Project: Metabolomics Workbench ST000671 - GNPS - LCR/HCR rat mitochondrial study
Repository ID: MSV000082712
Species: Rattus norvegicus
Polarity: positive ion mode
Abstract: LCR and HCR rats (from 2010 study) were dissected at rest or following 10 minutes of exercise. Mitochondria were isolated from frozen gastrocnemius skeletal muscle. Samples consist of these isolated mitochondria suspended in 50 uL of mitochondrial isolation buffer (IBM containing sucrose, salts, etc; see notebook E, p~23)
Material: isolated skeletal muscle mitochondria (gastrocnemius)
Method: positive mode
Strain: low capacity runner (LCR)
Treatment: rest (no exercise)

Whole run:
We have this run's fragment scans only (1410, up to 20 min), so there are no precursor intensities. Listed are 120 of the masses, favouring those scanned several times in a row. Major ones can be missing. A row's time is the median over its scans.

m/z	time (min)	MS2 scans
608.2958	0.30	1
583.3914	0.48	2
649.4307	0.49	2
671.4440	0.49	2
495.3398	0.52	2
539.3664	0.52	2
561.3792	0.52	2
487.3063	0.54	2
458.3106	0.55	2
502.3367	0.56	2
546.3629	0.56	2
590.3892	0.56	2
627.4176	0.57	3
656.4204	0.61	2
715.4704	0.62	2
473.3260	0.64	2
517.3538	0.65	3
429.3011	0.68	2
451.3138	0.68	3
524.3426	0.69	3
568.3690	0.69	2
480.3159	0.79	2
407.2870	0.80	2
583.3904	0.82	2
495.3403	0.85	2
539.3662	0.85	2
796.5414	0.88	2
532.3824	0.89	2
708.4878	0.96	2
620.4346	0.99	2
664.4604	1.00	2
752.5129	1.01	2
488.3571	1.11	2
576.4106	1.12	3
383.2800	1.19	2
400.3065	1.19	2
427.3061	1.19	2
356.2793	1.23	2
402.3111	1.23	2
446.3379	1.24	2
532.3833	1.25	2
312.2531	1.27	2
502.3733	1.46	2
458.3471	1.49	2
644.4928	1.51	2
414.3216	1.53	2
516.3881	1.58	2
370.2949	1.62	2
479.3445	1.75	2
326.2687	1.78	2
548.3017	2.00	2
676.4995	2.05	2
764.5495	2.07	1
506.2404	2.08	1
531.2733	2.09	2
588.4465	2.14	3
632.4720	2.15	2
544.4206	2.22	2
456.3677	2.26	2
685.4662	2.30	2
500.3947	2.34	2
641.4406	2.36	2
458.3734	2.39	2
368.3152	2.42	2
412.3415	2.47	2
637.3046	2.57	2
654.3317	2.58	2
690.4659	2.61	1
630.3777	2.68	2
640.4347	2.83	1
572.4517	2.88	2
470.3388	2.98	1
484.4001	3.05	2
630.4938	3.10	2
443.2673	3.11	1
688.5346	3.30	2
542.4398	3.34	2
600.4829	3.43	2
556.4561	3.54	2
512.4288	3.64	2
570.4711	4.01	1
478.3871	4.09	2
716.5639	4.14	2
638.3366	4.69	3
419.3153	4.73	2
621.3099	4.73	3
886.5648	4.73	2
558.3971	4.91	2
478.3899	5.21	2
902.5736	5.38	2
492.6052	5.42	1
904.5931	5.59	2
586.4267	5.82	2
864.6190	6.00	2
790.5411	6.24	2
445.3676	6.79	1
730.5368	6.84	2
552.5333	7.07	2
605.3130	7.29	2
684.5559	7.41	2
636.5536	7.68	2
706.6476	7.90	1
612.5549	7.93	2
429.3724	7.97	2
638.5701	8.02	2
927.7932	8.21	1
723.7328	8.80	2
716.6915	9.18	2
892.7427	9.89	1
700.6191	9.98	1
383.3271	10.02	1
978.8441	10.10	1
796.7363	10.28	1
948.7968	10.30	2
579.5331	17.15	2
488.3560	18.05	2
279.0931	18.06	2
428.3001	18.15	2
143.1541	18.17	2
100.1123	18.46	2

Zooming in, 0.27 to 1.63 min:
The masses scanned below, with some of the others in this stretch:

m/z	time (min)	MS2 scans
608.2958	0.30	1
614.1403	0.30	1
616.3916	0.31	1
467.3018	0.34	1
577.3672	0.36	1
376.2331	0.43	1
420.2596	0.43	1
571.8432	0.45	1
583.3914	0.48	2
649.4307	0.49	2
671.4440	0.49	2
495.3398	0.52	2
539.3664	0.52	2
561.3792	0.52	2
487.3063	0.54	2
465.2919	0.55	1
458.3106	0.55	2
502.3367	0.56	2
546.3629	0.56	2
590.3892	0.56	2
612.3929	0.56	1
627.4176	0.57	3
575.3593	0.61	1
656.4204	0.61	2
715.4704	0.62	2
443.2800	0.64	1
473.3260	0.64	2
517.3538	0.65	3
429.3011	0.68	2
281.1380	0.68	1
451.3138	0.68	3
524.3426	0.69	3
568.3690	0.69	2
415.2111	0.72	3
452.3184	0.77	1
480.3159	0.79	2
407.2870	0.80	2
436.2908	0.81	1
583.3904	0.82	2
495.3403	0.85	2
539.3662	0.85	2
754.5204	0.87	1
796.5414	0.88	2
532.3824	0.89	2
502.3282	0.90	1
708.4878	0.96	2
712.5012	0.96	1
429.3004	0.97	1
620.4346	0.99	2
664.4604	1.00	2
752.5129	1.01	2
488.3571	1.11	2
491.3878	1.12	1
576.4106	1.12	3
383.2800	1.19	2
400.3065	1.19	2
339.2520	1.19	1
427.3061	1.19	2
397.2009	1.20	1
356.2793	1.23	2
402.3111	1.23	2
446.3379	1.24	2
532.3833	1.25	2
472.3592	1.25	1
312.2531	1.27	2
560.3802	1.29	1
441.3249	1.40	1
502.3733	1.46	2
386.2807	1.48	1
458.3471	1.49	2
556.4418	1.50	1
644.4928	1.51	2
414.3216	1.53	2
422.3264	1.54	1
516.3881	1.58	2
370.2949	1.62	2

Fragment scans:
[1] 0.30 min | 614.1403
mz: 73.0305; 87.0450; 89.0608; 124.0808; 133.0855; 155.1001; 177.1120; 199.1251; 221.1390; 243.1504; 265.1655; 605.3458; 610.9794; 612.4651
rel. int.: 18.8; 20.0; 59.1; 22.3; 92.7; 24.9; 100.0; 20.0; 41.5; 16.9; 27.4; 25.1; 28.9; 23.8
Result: Low-mass fragments fit 89.0608 C4H9O2+, 87.0450 C4H7O2+. Possible markers: 89.0608 (polyethylene glycol unit).

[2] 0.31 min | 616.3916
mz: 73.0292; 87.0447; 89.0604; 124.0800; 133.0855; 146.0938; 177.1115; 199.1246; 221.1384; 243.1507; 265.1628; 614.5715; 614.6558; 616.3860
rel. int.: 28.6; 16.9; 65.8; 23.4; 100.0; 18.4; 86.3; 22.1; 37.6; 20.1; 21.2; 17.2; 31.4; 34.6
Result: Low-mass fragments fit 89.0604 C4H9O2+, 87.0447 C4H7O2+, 73.0292 C3H5O2+. Possible markers: 89.0604 (polyethylene glycol unit).

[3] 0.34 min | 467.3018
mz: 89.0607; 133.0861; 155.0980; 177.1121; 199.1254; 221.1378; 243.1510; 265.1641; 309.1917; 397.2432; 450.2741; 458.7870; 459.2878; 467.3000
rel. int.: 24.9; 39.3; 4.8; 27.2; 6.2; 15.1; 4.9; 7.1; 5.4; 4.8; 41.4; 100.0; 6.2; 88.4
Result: Losses from the precursor: NH3 to 450.2741. Low-mass fragments fit 89.0607 C4H9O2+. Possible markers: 89.0607 (polyethylene glycol unit).

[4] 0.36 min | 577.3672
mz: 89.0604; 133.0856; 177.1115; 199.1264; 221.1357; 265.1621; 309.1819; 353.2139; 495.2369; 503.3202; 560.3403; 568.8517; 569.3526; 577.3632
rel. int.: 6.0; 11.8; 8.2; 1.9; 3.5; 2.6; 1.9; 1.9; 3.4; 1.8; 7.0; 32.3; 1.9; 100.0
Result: Losses from the precursor: NH3 to 560.3403. Low-mass fragments fit 89.0604 C4H9O2+. Possible markers: 89.0604 (polyethylene glycol unit).

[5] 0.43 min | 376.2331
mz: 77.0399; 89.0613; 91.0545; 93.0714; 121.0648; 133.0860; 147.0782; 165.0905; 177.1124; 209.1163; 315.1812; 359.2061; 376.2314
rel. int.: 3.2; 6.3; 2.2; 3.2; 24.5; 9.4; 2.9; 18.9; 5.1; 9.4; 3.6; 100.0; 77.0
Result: [M+NH4]+ of C18H30O7, probably OCCOCCOCCOCCOCCOCCOc1ccccc1.
Peaks:
- 376.2314 = C18H34NO7+ (precursor)
- 359.2061 = C18H31O7+ loss of NH3
- 177.1124 = C8H17O4+ loss of C10H17NO3
- 165.0905 = C10H13O2+
- 133.0860 = C6H13O3+
- 121.0648 = C8H9O+
Chance of each structure for C18H30O7 [M+NH4]+:
- OCCOCCOCCOCCOCCOCCOc1ccccc1, p=0.74
- other, p=0.26

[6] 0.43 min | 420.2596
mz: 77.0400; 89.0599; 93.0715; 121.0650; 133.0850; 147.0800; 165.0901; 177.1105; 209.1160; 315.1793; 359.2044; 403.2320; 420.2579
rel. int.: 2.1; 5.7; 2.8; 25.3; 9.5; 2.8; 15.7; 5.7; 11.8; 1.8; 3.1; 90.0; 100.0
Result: [M+NH4]+ of C20H34O8, probably OCCOCCOCCOCCOCCOCCOCCOc1ccccc1. Class: Phenol ethers.
Peaks:
- 420.2579 = C20H38NO8+ (precursor)
- 403.2320 = C20H35O8+ loss of NH3
- 209.1160 = C12H17O3+
- 165.0901 = C10H13O2+
- 133.0850 = C6H13O3+
- 121.0650 = C8H9O+
- 89.0599 = C4H9O2+
Chance of each structure for C20H34O8 [M+NH4]+:
- OCCOCCOCCOCCOCCOCCOCCOc1ccccc1, p=0.71
- other, p=0.29

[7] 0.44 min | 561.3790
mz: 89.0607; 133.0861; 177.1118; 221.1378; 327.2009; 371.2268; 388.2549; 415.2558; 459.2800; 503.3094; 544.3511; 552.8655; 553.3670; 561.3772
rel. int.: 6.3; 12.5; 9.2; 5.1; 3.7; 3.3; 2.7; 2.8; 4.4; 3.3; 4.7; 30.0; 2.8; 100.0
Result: Losses from the precursor: NH3 to 544.3511. Low-mass fragments fit 89.0607 C4H9O2+. Possible markers: 89.0607 (polyethylene glycol unit).

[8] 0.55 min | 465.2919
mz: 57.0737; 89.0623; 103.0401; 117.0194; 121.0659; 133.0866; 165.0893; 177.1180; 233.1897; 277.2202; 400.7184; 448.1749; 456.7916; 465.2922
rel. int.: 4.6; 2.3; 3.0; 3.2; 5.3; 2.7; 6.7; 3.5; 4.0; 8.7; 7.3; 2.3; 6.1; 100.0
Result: Low-mass fragments fit 133.0866 C6H13O3+, 121.0659 C8H9O+. Possible markers: 133.0866 (polyethylene glycol unit).

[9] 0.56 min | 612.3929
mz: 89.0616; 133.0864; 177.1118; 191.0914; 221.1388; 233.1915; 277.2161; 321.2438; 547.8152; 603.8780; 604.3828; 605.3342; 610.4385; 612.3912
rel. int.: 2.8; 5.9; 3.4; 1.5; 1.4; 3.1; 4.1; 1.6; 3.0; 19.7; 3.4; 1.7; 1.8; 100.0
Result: Low-mass fragments fit 133.0864 C6H13O3+. Possible markers: 133.0864 (polyethylene glycol unit).

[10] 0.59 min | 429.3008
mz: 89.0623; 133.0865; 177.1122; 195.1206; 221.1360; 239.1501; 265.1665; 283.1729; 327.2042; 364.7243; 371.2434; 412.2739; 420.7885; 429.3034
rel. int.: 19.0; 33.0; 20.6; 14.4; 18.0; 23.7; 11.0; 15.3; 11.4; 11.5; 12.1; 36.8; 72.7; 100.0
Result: Losses from the precursor: NH3 to 412.2739. Low-mass fragments fit 133.0865 C6H13O3+. Possible markers: 133.0865 (polyethylene glycol unit).

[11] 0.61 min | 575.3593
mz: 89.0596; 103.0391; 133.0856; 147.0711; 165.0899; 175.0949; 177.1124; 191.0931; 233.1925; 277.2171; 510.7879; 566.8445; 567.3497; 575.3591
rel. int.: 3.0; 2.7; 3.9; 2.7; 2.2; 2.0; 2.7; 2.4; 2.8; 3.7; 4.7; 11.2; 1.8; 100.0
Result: Low-mass fragments fit 103.0391 C4H7O3+, 89.0596 C4H9O2+. Possible markers: 89.0596 (polyethylene glycol unit).

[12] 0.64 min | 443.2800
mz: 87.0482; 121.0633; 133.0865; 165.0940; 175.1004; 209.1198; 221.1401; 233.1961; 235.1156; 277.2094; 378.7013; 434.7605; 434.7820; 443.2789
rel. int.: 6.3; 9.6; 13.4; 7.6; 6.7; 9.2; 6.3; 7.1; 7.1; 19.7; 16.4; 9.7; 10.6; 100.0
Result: Low-mass fragments fit 133.0865 C6H13O3+. Possible markers: 133.0865 (polyethylene glycol unit).

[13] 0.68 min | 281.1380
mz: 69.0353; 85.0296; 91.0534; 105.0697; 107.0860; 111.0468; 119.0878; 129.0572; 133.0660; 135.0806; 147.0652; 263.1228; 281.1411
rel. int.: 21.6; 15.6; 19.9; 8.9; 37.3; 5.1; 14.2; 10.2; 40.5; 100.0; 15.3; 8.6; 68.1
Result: Losses from the precursor: C6H10O4 to 135.0806. Low-mass fragments fit 107.0860 C8H11+, 105.0697 C8H9+, 85.0296 C4H5O2+.

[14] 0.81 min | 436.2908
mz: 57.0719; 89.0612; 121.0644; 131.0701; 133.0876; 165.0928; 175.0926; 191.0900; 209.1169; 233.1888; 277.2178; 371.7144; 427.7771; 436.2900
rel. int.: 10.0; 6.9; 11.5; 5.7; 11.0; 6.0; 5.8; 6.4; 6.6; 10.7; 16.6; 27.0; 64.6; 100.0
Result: Unassigned.

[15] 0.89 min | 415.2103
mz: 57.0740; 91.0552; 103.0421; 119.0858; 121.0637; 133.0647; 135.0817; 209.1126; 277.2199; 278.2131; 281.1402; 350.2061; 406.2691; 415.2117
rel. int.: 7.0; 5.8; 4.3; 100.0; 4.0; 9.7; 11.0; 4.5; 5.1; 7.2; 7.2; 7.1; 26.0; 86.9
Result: Ion C24H31O6+, likely [M+H]+ of C24H30O6; structure open.
Peaks:
- 415.2117 = C24H31O6+ (precursor)
- 281.1402 = C15H21O5+ loss of C9H10O
- 133.0647 = C9H9O+
- 121.0637 = C8H9O+
- 119.0858 = C9H11+
- 91.0552 = C7H7+
Chance of each structure:
- CCc1ccc(C2OC3COC(c4ccc(CC)cc4)OC3C(C(O)CO)O2)cc1 as [M+H]+, p=0.20
- Dimethyldibenzylidene sorbitol, Cc1ccc(C2OC3COC(c4ccc(C)c(C)c4)OC3C(C(O)CO)O2)cc1C as [M+H]+, p=0.19
- Schizandrin, COc1cc2c(c(OC)c1OC)-c1c(cc(OC)c(OC)c1OC)CC(C)(O)C(C)C2 as [M+H-H2O]+, p=0.08
- CCc1cccc(C2OC3COC(c4cccc(CC)c4)OC3C(C(O)CO)O2)c1 as [M+H]+, p=0.06
- Cc1ccc(C2OC3COC(c4ccc(C)cc4C)OC3C(C(O)CO)O2)c(C)c1 as [M+H]+, p=0.06
- other, p=0.41

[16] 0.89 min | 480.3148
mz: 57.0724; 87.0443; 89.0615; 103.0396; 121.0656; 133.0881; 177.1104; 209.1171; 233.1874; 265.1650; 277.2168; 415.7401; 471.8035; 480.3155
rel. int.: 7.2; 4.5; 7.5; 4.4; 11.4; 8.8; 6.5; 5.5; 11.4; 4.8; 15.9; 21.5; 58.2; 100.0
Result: Low-mass fragments fit 121.0656 C8H9O+, 103.0396 C4H7O3+, 87.0443 C4H7O2+.

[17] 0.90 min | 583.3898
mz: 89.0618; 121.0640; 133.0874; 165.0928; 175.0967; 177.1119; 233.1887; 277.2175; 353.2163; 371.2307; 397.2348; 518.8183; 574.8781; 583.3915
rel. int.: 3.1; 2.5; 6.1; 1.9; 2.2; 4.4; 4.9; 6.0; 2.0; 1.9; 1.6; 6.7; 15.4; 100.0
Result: No confident match or formula.

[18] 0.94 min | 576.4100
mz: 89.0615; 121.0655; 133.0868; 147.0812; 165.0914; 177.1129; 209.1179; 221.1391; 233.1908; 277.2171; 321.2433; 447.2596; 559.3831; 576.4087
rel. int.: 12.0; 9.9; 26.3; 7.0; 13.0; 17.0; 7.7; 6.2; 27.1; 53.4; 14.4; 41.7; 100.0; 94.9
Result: [M+NH4]+ of C30H54O9, probably Anapoe-X-114, CC(C)(C)CC(C)(C)c1ccc(OCCOCCOCCOCCOCCOCCOCCOCCO)cc1. Class: Benzene and substituted derivatives.
Peaks:
- 576.4087 = C30H58NO9+ (precursor)
- 559.3831 = C30H55O9+ loss of NH3
- 447.2596 = C22H39O9+ loss of C8H19N
- 277.2171 = C18H29O2+
- 233.1908 = C16H25O+
- 221.1391 = C10H21O5+
- 209.1179 = C12H17O3+
- 177.1129 = C8H17O4+
- 165.0914 = C10H13O2+
- 147.0812 = C10H11O+
- 133.0868 = C6H13O3+
- 121.0655 = C8H9O+
Chance of each structure for C30H54O9 [M+NH4]+:
- Anapoe-X-114, CC(C)(C)CC(C)(C)c1ccc(OCCOCCOCCOCCOCCOCCOCCOCCO)cc1, p=0.72
- CCCCCCCCc1ccc(OCCOCCOCCOCCOCCOCCOCCOCCO)cc1, p=0.04
- other, p=0.24

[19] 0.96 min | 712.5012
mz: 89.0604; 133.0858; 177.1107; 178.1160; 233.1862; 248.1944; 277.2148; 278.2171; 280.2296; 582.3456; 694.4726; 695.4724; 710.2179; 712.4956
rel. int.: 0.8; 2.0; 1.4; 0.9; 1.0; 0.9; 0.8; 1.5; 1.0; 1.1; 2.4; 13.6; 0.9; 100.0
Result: Losses from the precursor: NH3 to 695.4724. Low-mass fragments fit 89.0604 C4H9O2+.

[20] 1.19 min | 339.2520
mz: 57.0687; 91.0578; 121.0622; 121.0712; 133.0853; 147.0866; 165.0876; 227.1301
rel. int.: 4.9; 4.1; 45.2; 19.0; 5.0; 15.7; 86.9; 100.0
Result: Ion formula probably C20H35O4+. A better scan would help confirm this. Much of the strong signal is not assigned to this ion.

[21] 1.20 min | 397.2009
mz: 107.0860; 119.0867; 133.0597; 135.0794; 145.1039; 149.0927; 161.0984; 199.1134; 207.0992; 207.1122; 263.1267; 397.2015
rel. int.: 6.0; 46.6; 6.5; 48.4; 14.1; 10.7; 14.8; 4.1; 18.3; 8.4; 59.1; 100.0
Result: Ion formula probably C24H29O5+.
Peaks:
- 397.2015 = C24H29O5+ (precursor)
- 263.1267 = C15H19O4+ loss of C9H10O
- 135.0794 = C9H11O+
- 119.0867 = C9H11+
- 107.0860 = C8H11+
Chance of each structure for C24H30O6 [M+H-H2O]+:
- Dimethyldibenzylidene sorbitol, Cc1ccc(C2OC3COC(c4ccc(C)c(C)c4)OC3C(C(O)CO)O2)cc1C, p=0.10
- Cc1cc(C)cc(C2OC3COC(c4cc(C)cc(C)c4)OC3C(C(O)CO)O2)c1, p=0.03
- other, p=0.87

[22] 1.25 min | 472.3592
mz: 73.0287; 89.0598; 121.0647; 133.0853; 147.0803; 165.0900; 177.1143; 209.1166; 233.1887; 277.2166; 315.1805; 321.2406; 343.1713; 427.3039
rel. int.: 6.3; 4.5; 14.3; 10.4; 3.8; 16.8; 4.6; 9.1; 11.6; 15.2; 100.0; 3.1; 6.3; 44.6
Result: Ion C26H50NO6+, likely [M+NH4]+ of C26H46O6; structure open.
Peaks:
- 427.3039 = C24H43O6+ loss of C2H7N
- 315.1805 = C16H27O6+ loss of C10H23N
- 233.1887 = C16H25O+
- 209.1166 = C12H17O3+
- 165.0900 = C10H13O2+
- 121.0647 = C8H9O+
- 73.0287 = C3H5O2+
Chance of each structure for C26H46O6 [M+NH4]+:
- CCOCCOCCOCCOCCOCCOc1ccc(C(C)(C)CC(C)(C)C)cc1, p=0.12
- CCCCCCCC(C)(C)c1ccc(OCCOCCOCCOCCOCCO)cc1 (in silico), p=0.03
- other, p=0.85

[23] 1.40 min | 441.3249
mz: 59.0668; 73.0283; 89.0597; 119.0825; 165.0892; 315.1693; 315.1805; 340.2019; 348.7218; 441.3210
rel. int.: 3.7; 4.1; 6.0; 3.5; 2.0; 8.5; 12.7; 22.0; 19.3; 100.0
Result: Low-mass fragments fit 89.0597 C4H9O2+, 73.0283 C3H5O2+. Possible markers: 89.0597 (polyethylene glycol unit).

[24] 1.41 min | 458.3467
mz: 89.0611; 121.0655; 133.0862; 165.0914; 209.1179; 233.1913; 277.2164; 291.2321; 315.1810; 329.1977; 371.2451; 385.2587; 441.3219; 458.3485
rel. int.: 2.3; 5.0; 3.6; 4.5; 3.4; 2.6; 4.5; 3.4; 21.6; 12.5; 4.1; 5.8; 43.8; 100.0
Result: [M+NH4]+ of C25H44O6; best candidate, uncertain: COCCOCCOCCOCCOCCOc1ccc(C(C)(C)CC(C)(C)C)cc1. Class: Benzene and substituted derivatives.
Peaks:
- 458.3485 = C25H48NO6+ (precursor)
- 441.3219 = C25H45O6+ loss of NH3
- 385.2587 = C21H37O6+ loss of C4H11N
- 371.2451 = C20H35O6+ loss of C5H13N
- 329.1977 = C17H29O6+ loss of C8H19N
- 315.1810 = C16H27O6+ loss of C9H21N
- 233.1913 = C16H25O+
- 209.1179 = C12H17O3+
- 165.0914 = C10H13O2+
- 121.0655 = C8H9O+
Chance of each structure for C25H44O6 [M+NH4]+:
- COCCOCCOCCOCCOCCOc1ccc(C(C)(C)CC(C)(C)C)cc1, p=0.56
- CCCCCCC(C)(C)c1ccc(OCCOCCOCCOCCOCCO)cc1, p=0.04
- CCC(C)(C)CC(C)(C)c1ccc(OCCOCCOCCOCCOCCO)cc1 (in silico), p=0.03
- other, p=0.37

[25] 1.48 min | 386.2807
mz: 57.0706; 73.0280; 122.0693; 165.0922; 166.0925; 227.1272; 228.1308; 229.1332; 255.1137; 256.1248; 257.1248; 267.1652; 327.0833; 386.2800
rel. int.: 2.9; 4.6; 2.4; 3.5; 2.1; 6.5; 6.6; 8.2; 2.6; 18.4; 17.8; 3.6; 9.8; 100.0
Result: Low-mass fragments fit 165.0922 C10H13O2+, 73.0280 C3H5O2+, 57.0706 C4H9+.

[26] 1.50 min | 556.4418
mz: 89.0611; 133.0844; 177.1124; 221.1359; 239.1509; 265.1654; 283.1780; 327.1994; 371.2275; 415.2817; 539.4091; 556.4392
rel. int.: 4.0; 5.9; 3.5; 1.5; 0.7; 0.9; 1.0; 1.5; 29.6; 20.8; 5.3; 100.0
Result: [M+NH4]+ of C28H58O9; a weak lead is Octaethylene glycol monododecyl ether, CCCCCCCCCCCCOCCOCCOCCOCCOCCOCCOCCOCCO or something close to it.

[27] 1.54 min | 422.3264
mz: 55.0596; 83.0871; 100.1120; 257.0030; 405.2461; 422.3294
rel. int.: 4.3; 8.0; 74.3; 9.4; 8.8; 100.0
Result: Low-mass fragments fit 100.1120 C6H14N+. Formula candidates: C25H44NO4+ 0.10.

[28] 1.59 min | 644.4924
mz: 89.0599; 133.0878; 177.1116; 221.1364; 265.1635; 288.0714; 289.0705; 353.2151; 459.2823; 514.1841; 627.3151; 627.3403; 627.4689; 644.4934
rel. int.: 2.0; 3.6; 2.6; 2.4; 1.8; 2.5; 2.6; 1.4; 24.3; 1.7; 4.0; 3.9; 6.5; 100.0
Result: Ion C32H70NO11+, likely [M+NH4]+ of C32H66O11; structure open. Class: Organooxygen compounds. A better scan would help confirm this.
Peaks:
- 644.4934 = C32H70NO11+ (precursor)
- 627.4689 = C32H67O11+ loss of NH3
- 459.2823 = C20H43O11+ loss of C12H27N
- 353.2151 = C16H33O8+
- 265.1635 = C12H25O6+
- 177.1116 = C8H17O4+
- 89.0599 = C4H9O2+
Chance of each structure for C32H66O11 [M+NH4]+:
- CCCCCCCCCCCCOCCOCCOCCOCCOCCOCCOCCOCCOCCOCCO, p=0.28
- other, p=0.72

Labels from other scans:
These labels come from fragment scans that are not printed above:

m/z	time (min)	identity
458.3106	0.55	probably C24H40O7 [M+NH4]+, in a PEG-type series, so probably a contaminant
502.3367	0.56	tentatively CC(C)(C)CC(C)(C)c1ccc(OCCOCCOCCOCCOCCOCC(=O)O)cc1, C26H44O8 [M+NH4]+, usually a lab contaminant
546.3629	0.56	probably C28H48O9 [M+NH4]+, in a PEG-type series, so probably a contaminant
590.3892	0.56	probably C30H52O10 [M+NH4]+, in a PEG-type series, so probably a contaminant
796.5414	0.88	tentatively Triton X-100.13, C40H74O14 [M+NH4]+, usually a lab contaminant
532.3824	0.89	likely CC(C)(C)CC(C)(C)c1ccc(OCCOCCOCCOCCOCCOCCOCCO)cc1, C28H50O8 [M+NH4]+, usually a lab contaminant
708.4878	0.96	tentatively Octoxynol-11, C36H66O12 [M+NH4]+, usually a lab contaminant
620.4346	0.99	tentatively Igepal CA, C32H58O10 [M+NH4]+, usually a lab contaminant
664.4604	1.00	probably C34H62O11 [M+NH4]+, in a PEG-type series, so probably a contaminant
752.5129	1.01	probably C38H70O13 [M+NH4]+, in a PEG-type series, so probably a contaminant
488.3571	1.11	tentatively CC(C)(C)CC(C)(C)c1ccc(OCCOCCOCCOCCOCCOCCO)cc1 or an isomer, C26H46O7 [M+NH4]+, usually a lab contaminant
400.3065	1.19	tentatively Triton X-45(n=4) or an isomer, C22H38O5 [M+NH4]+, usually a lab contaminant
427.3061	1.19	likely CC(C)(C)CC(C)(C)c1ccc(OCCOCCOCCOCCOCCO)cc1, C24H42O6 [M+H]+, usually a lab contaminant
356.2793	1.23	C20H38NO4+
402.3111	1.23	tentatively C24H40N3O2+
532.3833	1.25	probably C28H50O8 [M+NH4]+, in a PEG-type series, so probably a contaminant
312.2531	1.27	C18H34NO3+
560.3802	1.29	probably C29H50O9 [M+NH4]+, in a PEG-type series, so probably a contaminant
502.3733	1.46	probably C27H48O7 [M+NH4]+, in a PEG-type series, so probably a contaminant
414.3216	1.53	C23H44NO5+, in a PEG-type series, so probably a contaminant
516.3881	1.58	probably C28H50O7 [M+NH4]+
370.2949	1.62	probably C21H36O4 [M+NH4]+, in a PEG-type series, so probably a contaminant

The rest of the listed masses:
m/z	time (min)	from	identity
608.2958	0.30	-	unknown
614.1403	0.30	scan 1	unknown
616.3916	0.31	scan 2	unknown
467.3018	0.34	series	likely a PEG-type polymer or detergent, in a series with steps of C2H4O
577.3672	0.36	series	likely a PEG-type polymer or detergent, in a series with steps of C2H4O
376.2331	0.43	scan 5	likely OCCOCCOCCOCCOCCOCCOc1ccccc1, C18H30O7 [M+NH4]+, usually a lab contaminant
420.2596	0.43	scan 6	likely OCCOCCOCCOCCOCCOCCOCCOc1ccccc1, C20H34O8 [M+NH4]+, usually a lab contaminant
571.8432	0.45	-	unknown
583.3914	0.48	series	likely a PEG-type polymer or detergent, in a series with steps of C2H4O
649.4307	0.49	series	likely a PEG-type polymer or detergent, in a series with steps of C2H4O
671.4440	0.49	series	likely a PEG-type polymer or detergent, in a series with steps of C2H4O
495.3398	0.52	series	likely a PEG-type polymer or detergent, in a series with steps of C2H4O
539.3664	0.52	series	likely a PEG-type polymer or detergent, in a series with steps of C2H4O
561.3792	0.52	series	likely a PEG-type polymer or detergent, in a series with steps of C2H4O
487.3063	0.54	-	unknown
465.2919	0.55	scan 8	unknown
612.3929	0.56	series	likely a PEG-type polymer or detergent, in a series with steps of C2H4O
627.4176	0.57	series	likely a PEG-type polymer or detergent, in a series with steps of C2H4O
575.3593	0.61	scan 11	unknown
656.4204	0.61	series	likely a PEG-type polymer or detergent, in a series with steps of C2H4O
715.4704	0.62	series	likely a PEG-type polymer or detergent, in a series with steps of C2H4O
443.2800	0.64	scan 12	unknown
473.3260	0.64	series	likely a PEG-type polymer or detergent, in a series with steps of C2H4O
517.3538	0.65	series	likely a PEG-type polymer or detergent, in a series with steps of C2H4O
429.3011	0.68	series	likely a PEG-type polymer or detergent, in a series with steps of C2H4O
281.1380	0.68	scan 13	unknown
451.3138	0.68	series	likely a PEG-type polymer or detergent, in a series with steps of C2H4O
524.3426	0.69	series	likely a PEG-type polymer or detergent, in a series with steps of C2H4O
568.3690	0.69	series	likely a PEG-type polymer or detergent, in a series with steps of C2H4O
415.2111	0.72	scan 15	probably C24H30O6 [M+H]+
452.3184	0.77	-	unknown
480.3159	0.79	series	likely a PEG-type polymer or detergent, in a series with steps of C2H4O
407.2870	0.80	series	likely a PEG-type polymer or detergent, in a series with steps of C2H4O
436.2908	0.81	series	likely a PEG-type polymer or detergent, in a series with steps of C2H4O
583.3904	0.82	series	likely a PEG-type polymer or detergent, in a series with steps of C2H4O
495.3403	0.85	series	likely a PEG-type polymer or detergent, in a series with steps of C2H4O
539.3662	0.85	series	likely a PEG-type polymer or detergent, in a series with steps of C2H4O
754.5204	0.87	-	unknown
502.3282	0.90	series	likely a PEG-type polymer or detergent, in a series with steps of C2H4O
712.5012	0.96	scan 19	unknown
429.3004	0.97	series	likely a PEG-type polymer or detergent, in a series with steps of C2H4O
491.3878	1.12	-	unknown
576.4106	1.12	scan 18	likely Anapoe-X-114, C30H54O9 [M+NH4]+, usually a lab contaminant
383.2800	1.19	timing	probably [M+H]+ of the molecule that gives 400.3065 (tentatively Triton X-45(n=4) or an isomer), usually a lab contaminant
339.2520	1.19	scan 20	tentatively C20H35O4+ (the spectrum may be mixed), in a PEG-type series, so probably a contaminant
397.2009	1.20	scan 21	tentatively C24H29O5+
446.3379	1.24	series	likely a PEG-type polymer or detergent, in a series with steps of C2H4O
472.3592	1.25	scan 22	probably C26H46O6 [M+NH4]+
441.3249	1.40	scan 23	unknown
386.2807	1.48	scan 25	unknown
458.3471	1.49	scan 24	tentatively COCCOCCOCCOCCOCCOc1ccc(C(C)(C)CC(C)(C)C)cc1, C25H44O6 [M+NH4]+, usually a lab contaminant
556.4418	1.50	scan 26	tentatively Octaethylene glycol monododecyl ether or an isomer, C28H58O9 [M+NH4]+, usually a lab contaminant
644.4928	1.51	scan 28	probably C32H66O11 [M+NH4]+
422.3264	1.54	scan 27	unknown

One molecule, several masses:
- At 1.19 min, 2 masses probably come from one molecule, tentatively Triton X-45(n=4) or an isomer (C22H38O5), usually a lab contaminant: 400.3065 [M+NH4]+ and 383.2800 [M+H]+.